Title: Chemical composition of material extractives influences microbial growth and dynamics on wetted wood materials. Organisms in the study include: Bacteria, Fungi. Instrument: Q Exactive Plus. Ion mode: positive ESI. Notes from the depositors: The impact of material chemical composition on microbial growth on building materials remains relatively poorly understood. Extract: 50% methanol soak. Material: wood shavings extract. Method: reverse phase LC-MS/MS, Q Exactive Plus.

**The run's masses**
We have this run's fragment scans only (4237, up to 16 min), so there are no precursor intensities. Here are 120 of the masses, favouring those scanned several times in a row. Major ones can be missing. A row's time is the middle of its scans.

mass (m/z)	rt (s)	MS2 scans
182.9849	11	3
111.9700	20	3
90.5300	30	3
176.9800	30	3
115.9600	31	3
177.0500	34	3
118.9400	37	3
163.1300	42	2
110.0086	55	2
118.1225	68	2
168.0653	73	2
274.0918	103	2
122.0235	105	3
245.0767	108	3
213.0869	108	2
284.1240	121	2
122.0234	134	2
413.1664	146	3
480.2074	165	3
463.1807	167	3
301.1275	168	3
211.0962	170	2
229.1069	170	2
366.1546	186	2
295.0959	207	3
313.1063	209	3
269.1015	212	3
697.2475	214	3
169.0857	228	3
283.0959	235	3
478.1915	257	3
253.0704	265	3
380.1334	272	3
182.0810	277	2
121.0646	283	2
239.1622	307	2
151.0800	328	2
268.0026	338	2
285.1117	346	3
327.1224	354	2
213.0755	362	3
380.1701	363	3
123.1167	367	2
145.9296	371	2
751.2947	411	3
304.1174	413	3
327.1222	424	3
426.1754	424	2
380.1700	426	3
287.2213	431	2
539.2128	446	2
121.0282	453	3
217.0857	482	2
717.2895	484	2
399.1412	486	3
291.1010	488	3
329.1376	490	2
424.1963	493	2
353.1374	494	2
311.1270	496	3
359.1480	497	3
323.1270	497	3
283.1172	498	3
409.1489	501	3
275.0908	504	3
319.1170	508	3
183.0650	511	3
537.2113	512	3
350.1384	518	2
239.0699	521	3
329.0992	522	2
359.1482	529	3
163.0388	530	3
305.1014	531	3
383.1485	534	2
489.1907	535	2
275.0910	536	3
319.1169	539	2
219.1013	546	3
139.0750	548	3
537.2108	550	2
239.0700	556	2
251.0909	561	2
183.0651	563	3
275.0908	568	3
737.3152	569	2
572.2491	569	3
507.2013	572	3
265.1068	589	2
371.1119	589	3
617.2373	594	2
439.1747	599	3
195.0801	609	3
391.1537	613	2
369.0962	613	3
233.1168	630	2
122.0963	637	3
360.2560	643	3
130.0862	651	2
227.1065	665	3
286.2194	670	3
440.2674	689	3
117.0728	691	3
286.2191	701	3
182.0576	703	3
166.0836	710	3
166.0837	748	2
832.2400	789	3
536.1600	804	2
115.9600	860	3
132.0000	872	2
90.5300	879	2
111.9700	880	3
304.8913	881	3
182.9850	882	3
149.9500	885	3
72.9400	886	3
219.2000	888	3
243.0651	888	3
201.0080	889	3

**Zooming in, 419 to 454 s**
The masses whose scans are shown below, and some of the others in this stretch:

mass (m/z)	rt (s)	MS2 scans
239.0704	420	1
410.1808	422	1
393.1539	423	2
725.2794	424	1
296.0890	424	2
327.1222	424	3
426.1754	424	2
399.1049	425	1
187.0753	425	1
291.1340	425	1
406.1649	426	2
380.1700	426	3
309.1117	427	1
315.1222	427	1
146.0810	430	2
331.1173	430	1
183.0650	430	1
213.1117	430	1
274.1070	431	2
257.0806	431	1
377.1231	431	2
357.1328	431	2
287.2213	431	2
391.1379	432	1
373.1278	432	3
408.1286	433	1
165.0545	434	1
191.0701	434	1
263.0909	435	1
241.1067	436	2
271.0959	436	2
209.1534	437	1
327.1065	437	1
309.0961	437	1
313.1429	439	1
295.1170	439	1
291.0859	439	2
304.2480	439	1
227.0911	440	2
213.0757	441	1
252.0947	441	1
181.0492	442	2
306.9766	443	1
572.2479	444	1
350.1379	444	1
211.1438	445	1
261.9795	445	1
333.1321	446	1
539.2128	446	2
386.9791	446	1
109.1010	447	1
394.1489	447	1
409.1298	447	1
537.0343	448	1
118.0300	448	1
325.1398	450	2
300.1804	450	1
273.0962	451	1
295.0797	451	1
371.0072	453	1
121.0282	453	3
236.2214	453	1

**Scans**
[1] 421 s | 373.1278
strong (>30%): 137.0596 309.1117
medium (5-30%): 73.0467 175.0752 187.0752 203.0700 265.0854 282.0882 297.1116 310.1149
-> Likely formula C20H20O7 ([M+H]+, ion C20H21O7+). Estimated probability 0.95.

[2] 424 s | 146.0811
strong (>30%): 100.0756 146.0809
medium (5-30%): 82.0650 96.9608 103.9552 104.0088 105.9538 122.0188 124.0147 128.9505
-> Likely formula C6H11NO3 ([M+H]+, ion C6H12NO3+). Estimated probability 0.94. Class: Carboxylic acids and derivatives.

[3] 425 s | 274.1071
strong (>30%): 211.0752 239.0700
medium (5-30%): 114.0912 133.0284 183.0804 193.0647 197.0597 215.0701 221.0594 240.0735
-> Neutral losses: H2O + NH3 to 239.0700. Likely formula C15H12O4 ([M+NH4]+, ion C15H16NO4+). Estimated probability 0.74.

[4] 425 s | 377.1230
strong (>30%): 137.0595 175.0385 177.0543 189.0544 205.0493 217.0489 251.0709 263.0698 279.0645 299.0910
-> Likely formula C19H20O8 ([M+H]+, ion C19H21O8+). Estimated probability 0.78.

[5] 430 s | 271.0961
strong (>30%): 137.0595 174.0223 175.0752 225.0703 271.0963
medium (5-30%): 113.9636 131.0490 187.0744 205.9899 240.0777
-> Assigned product ions: 175.0752 C11H11O2+, 137.0595 C8H9O2+. Tentative composition C16H15O4+. Estimated probability 0.80.

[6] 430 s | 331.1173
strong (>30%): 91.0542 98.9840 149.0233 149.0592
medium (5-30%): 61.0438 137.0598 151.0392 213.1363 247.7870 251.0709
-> Likely formula C18H18O6 ([M+H]+, ion C18H19O6+). Estimated probability 0.85.

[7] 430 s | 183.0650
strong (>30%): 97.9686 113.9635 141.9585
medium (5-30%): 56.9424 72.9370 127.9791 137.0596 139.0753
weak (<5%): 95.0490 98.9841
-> Likely formula C9H10O4 ([M+H]+, ion C9H11O4+). Much of the strong signal is not assigned to this ion.

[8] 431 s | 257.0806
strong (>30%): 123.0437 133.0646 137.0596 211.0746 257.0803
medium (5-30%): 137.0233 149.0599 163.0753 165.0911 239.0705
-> Ion formula C15H13O4+; adduct and structure open. Estimated probability 1.00.

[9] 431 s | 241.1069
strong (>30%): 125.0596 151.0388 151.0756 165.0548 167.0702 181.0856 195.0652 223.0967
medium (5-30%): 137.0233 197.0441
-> Assigned product ions: 195.0652 C10H11O4+, 181.0856 C10H13O3+, 151.0756 C9H11O2+, 151.0388 C8H7O3+. Likely formula C12H16O5 ([M+H]+, ion C12H17O5+). Estimated probability 0.91.

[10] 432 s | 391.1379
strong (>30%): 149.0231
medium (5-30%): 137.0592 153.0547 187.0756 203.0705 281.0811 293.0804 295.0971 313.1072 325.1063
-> Fragment formulas: 293.0804 C18H13O4+, 149.0231 C8H5O3+. Tentative composition C20H23O8+. Estimated probability 0.54.

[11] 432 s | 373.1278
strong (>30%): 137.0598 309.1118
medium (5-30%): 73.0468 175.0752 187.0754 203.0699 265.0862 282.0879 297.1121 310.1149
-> Likely formula C20H20O7 ([M+H]+, ion C20H21O7+). Estimated probability 0.96.

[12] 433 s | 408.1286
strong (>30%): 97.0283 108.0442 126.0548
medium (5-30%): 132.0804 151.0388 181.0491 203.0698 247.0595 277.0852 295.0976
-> Assigned product ions: 295.0976 C18H15O4+, 247.0595 C13H11O5+, 151.0388 C8H7O3+, 126.0548 C6H8NO2+, 108.0442 C6H6NO+, 97.0283 C5H5O2+. Tentative composition C19H22NO9+. Estimated probability 0.57.

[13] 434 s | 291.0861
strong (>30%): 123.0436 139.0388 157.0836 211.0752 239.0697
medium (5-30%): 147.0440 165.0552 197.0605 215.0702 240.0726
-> Fragments: 139.0388 C7H7O3+, 123.0436 C7H7O2+. epicatechin, Oc1cc(O)c2c(c1)OC(c1ccc(O)c(O)c1)C(O)C2; C15H14O6, [M+H]+. No standard was run. Estimated probability 0.93.
Possible structures for C15H14O6 [M+H]+ (probability): epicatechin, Oc1cc(O)c2c(c1)OC(c1ccc(O)c(O)c1)C(O)C2: 93% | something else: 7%

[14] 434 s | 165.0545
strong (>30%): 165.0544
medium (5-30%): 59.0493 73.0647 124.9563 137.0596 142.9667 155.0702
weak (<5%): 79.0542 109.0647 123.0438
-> Neutral losses: CO to 137.0596, C2H2O to 123.0438, C3H2O3 to 79.0542. Tentative composition C9H9O3+.

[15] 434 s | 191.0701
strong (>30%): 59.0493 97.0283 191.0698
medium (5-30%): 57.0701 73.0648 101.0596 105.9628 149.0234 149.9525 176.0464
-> Assigned ions: 97.0283 C5H5O2+, 59.0493 C3H7O+. Ion formula C11H11O3+; adduct and structure open. Estimated probability 0.97.

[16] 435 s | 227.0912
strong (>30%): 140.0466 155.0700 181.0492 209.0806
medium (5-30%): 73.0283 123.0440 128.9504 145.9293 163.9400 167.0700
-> Likely formula C11H14O5 ([M+H]+, ion C11H15O5+). Estimated probability 0.97. Class: Organooxygen compounds.
Possible structures for C11H14O5 [M+H]+ (probability): COc1cc(C(=O)CCO)cc(OC)c1O: 48% | something else: 52%

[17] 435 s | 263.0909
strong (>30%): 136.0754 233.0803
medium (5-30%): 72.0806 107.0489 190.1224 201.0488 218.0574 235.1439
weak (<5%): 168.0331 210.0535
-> Neutral losses: CH2O to 233.0803. Tentative composition C14H15O5+. This spectrum alone may not be enough to confirm it. Estimated probability 0.68.

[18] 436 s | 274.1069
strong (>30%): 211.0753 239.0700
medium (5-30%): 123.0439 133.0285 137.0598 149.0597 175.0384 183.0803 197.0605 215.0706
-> Ion formula C15H16NO4+; adduct and structure open. Estimated probability 0.99.

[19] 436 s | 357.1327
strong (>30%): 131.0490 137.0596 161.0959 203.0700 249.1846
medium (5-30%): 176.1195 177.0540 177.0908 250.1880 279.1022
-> Ion formula C20H21O6+; adduct and structure open. Estimated probability 1.00.

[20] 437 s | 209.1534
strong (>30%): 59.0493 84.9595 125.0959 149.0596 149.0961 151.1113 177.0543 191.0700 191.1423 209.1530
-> Ion formula C13H21O2+; adduct and structure open. Estimated probability 1.00.

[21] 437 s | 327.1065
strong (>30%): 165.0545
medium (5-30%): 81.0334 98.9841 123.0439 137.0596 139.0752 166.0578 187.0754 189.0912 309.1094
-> Ion formula C15H19O8+; adduct and structure open. Estimated probability 0.94.

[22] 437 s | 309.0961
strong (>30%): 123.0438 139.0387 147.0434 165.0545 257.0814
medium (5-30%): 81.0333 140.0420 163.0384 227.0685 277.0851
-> Likely formula C15H16O7 ([M+H]+, ion C15H17O7+). Estimated probability 0.95.

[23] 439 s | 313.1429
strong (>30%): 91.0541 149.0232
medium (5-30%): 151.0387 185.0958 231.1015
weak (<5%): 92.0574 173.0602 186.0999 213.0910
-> Fragments: 231.1015 C14H15O3+, 185.0958 C13H13O+, 151.0387 C8H7O3+, 149.0232 C8H5O3+, 91.0541 C7H7+. [M+H]+ of C19H20O4: Benzyl butyl phthalate, CCCCOC(=O)c1ccccc1C(=O)OCc1ccccc1, or an isomer much like it. Estimated probability 0.92.

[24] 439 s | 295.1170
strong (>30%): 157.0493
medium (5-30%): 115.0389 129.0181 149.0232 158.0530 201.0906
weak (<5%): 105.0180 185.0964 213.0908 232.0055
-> Fragments with one fitting formula: 115.0389 C5H7O3+. Formula candidates: C15H19O6+ 0.54. Top candidate: [M+H]+ of C15H18O6.

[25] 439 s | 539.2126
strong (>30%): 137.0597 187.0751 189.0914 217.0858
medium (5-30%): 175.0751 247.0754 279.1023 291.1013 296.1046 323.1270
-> Likely formula C26H34O12 ([M+H]+, ion C26H35O12+). Estimated probability 0.92. Class: Lignan glycosides.

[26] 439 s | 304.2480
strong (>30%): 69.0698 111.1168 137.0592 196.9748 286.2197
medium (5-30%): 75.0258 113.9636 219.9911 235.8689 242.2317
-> [M+NH4]+ of C16H30O4, probably 2,2,4-Trimethyl-1,3-pentadienol diisobutyrate, CC(C)C(=O)OCC(C)(C)C(OC(=O)C(C)C)C(C)C. Estimated probability 0.82. Class: Carboxylic acids and derivatives. This scan alone may not settle the call.
Possible structures for C16H30O4 [M+NH4]+ (probability): 2,2,4-Trimethyl-1,3-pentadienol diisobutyrate, CC(C)C(=O)OCC(C)(C)C(OC(=O)C(C)C)C(C)C: 82% | something else: 18%

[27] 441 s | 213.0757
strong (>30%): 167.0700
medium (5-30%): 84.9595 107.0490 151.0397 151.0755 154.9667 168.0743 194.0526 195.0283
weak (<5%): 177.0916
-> Likely formula C10H12O5 ([M+H]+, ion C10H13O5+). Estimated probability 0.97.
Possible structures for C10H12O5 [M+H]+ (probability): Danielone, COc1cc(C(=O)CO)cc(OC)c1O: 15% | COc1cc(CC(=O)O)cc(OC)c1O: 4% | something else: 81%

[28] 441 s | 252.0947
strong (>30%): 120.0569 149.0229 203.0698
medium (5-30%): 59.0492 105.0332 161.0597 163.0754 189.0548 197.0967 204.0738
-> Tentative composition C13H15O5+. The selected precursor is its M+1 isotope peak. Estimated probability 0.56.

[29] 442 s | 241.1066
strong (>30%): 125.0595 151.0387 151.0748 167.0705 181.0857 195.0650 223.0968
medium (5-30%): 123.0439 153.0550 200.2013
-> Assigned ions: 223.0968 C12H15O4+, 195.0650 C10H11O4+, 181.0857 C10H13O3+, 151.0748 C9H11O2+, 151.0387 C8H7O3+, 125.0595 C7H9O2+. Likely formula C12H16O5 ([M+H]+, ion C12H17O5+). Estimated probability 0.93.

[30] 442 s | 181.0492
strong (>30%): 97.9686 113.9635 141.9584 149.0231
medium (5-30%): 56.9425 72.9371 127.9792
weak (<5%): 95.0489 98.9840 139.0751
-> Neutral losses: CH4O to 149.0231. Ion formula C9H9O4+; adduct and structure open. This scan alone may not settle the call. Much of the strong signal is not assigned to this ion.

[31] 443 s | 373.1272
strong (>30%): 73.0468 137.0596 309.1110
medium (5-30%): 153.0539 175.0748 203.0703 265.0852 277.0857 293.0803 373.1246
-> Likely formula C20H20O7 ([M+H]+, ion C20H21O7+). Estimated probability 0.95.

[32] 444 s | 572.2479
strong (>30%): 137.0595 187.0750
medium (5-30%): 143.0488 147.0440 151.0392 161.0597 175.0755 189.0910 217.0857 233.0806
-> Assigned ions: 217.0857 C13H13O3+, 189.0910 C12H13O2+, 187.0750 C12H11O2+, 175.0755 C11H11O2+, 151.0392 C8H7O3+, 137.0595 C8H9O2+. Likely formula C30H34O10 ([M+NH4]+, ion C30H38NO10+). Estimated probability 0.94.

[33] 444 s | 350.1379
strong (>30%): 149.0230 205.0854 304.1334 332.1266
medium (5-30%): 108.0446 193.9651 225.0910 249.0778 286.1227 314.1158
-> Neutral losses: H2O to 332.1266, 2 H2O to 314.1158, CH2O2 to 304.1334, CH2O2 + H2O to 286.1227. Tentative composition C21H20NO4+. Estimated probability 0.73.

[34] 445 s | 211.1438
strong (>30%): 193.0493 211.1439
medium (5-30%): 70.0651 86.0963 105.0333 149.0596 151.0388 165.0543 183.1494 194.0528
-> Neutral losses: CO to 183.1494. Ion formula C11H19N2O2+; adduct and structure open.

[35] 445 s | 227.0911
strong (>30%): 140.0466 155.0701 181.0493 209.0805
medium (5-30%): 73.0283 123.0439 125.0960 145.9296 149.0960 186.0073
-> Likely formula C11H14O5 ([M+H]+, ion C11H15O5+). Estimated probability 0.95. Class: Organooxygen compounds.
Possible structures for C11H14O5 [M+H]+ (probability): COc1cc(C(=O)CCO)cc(OC)c1O: 40% | something else: 60%

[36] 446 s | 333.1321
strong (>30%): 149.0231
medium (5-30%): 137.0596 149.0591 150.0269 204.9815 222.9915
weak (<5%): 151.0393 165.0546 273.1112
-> Formula candidates: C18H21O6+ 0.38.

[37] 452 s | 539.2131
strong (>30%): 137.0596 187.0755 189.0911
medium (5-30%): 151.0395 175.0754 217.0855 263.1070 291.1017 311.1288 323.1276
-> Likely formula C26H34O12 ([M+H]+, ion C26H35O12+). Estimated probability 0.90. Class: Lignan glycosides.

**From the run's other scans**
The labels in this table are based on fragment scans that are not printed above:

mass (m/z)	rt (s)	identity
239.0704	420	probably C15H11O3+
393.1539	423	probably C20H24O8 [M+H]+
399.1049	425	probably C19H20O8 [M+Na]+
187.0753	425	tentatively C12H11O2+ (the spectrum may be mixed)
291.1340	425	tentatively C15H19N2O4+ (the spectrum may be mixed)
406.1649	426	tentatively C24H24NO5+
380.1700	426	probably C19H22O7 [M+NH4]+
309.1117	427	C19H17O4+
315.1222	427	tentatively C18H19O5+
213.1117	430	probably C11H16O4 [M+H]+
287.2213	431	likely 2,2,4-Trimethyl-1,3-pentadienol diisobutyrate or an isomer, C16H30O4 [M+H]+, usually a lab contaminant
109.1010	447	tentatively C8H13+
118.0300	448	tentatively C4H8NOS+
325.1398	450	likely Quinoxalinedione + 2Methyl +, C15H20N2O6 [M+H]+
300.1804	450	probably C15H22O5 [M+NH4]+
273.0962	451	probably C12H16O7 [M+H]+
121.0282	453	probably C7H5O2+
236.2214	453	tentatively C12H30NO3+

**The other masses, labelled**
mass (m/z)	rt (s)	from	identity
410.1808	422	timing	probably [M+NH4]+ of the molecule that gives 393.1539 (C20H24O8)
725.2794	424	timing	probably [2M+H]+ of the molecule that gives 380.1700 (C19H22O7)
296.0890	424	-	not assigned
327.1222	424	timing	probably [M+H-2H2O]+ of the molecule that gives 380.1700 (C19H22O7)
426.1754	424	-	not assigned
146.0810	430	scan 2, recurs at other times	probably C6H11NO3 [M+H]+ (perhaps background, or a peak's tail)
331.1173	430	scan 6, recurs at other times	probably C18H18O6 [M+H]+ (perhaps background, or a peak's tail)
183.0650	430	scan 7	probably C9H10O4 [M+H]+ (the spectrum may be mixed)
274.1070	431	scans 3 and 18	probably C15H12O4 [M+NH4]+
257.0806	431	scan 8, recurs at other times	C15H13O4+ (perhaps background, or a peak's tail)
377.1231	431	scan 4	probably C19H20O8 [M+H]+
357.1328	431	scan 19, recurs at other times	C20H21O6+ (perhaps background, or a peak's tail)
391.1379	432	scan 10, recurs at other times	tentatively C20H23O8+ (perhaps background, or a peak's tail)
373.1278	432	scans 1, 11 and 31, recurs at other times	probably C20H20O7 [M+H]+ (perhaps background, or a peak's tail)
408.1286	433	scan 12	tentatively C19H22NO9+
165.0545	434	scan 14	tentatively C9H9O3+
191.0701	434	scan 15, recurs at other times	C11H11O3+ (perhaps background, or a peak's tail)
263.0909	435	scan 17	tentatively C14H15O5+
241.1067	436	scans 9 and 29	probably C12H16O5 [M+H]+
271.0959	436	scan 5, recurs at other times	tentatively C16H15O4+ (perhaps background, or a peak's tail)
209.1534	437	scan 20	C13H21O2+
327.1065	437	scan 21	C15H19O8+
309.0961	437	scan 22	probably C15H16O7 [M+H]+
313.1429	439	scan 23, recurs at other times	Benzyl butyl phthalate or an isomer, C19H20O4 [M+H]+, usually a lab contaminant (perhaps background, or a peak's tail)
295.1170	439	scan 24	not assigned
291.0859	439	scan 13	epicatechin, C15H14O6 [M+H]+
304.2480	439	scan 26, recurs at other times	likely 2,2,4-Trimethyl-1,3-pentadienol diisobutyrate, C16H30O4 [M+NH4]+, usually a lab contaminant (perhaps background, or a peak's tail)
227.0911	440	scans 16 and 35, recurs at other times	probably C11H14O5 [M+H]+ (perhaps background, or a peak's tail)
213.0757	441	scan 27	probably C10H12O5 [M+H]+
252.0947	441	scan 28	perhaps an isotope peak of C13H15O5+
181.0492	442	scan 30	probably C9H9O4+ (the spectrum may be mixed)
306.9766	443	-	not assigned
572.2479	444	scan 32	probably C30H34O10 [M+NH4]+
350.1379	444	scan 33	tentatively C21H20NO4+
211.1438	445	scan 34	probably C11H19N2O2+
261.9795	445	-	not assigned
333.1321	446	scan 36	not assigned
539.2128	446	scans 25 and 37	probably C26H34O12 [M+H]+
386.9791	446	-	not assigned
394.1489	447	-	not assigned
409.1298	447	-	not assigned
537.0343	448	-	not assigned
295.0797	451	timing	probably [M+Na]+ of the molecule that gives 273.0962 (C12H16O7)
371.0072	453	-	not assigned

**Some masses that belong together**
- At 423 s, 2 masses probably come from one molecule, C20H24O8: 393.1539 [M+H]+ and 410.1808 [M+NH4]+.
- At 426 s, 3 masses probably come from one molecule, C19H22O7: 380.1700 [M+NH4]+, 327.1222 [M+H-2H2O]+ and 725.2794 [2M+H]+.
- At 451 s, 2 masses probably come from one molecule, C12H16O7: 273.0962 [M+H]+ and 295.0797 [M+Na]+.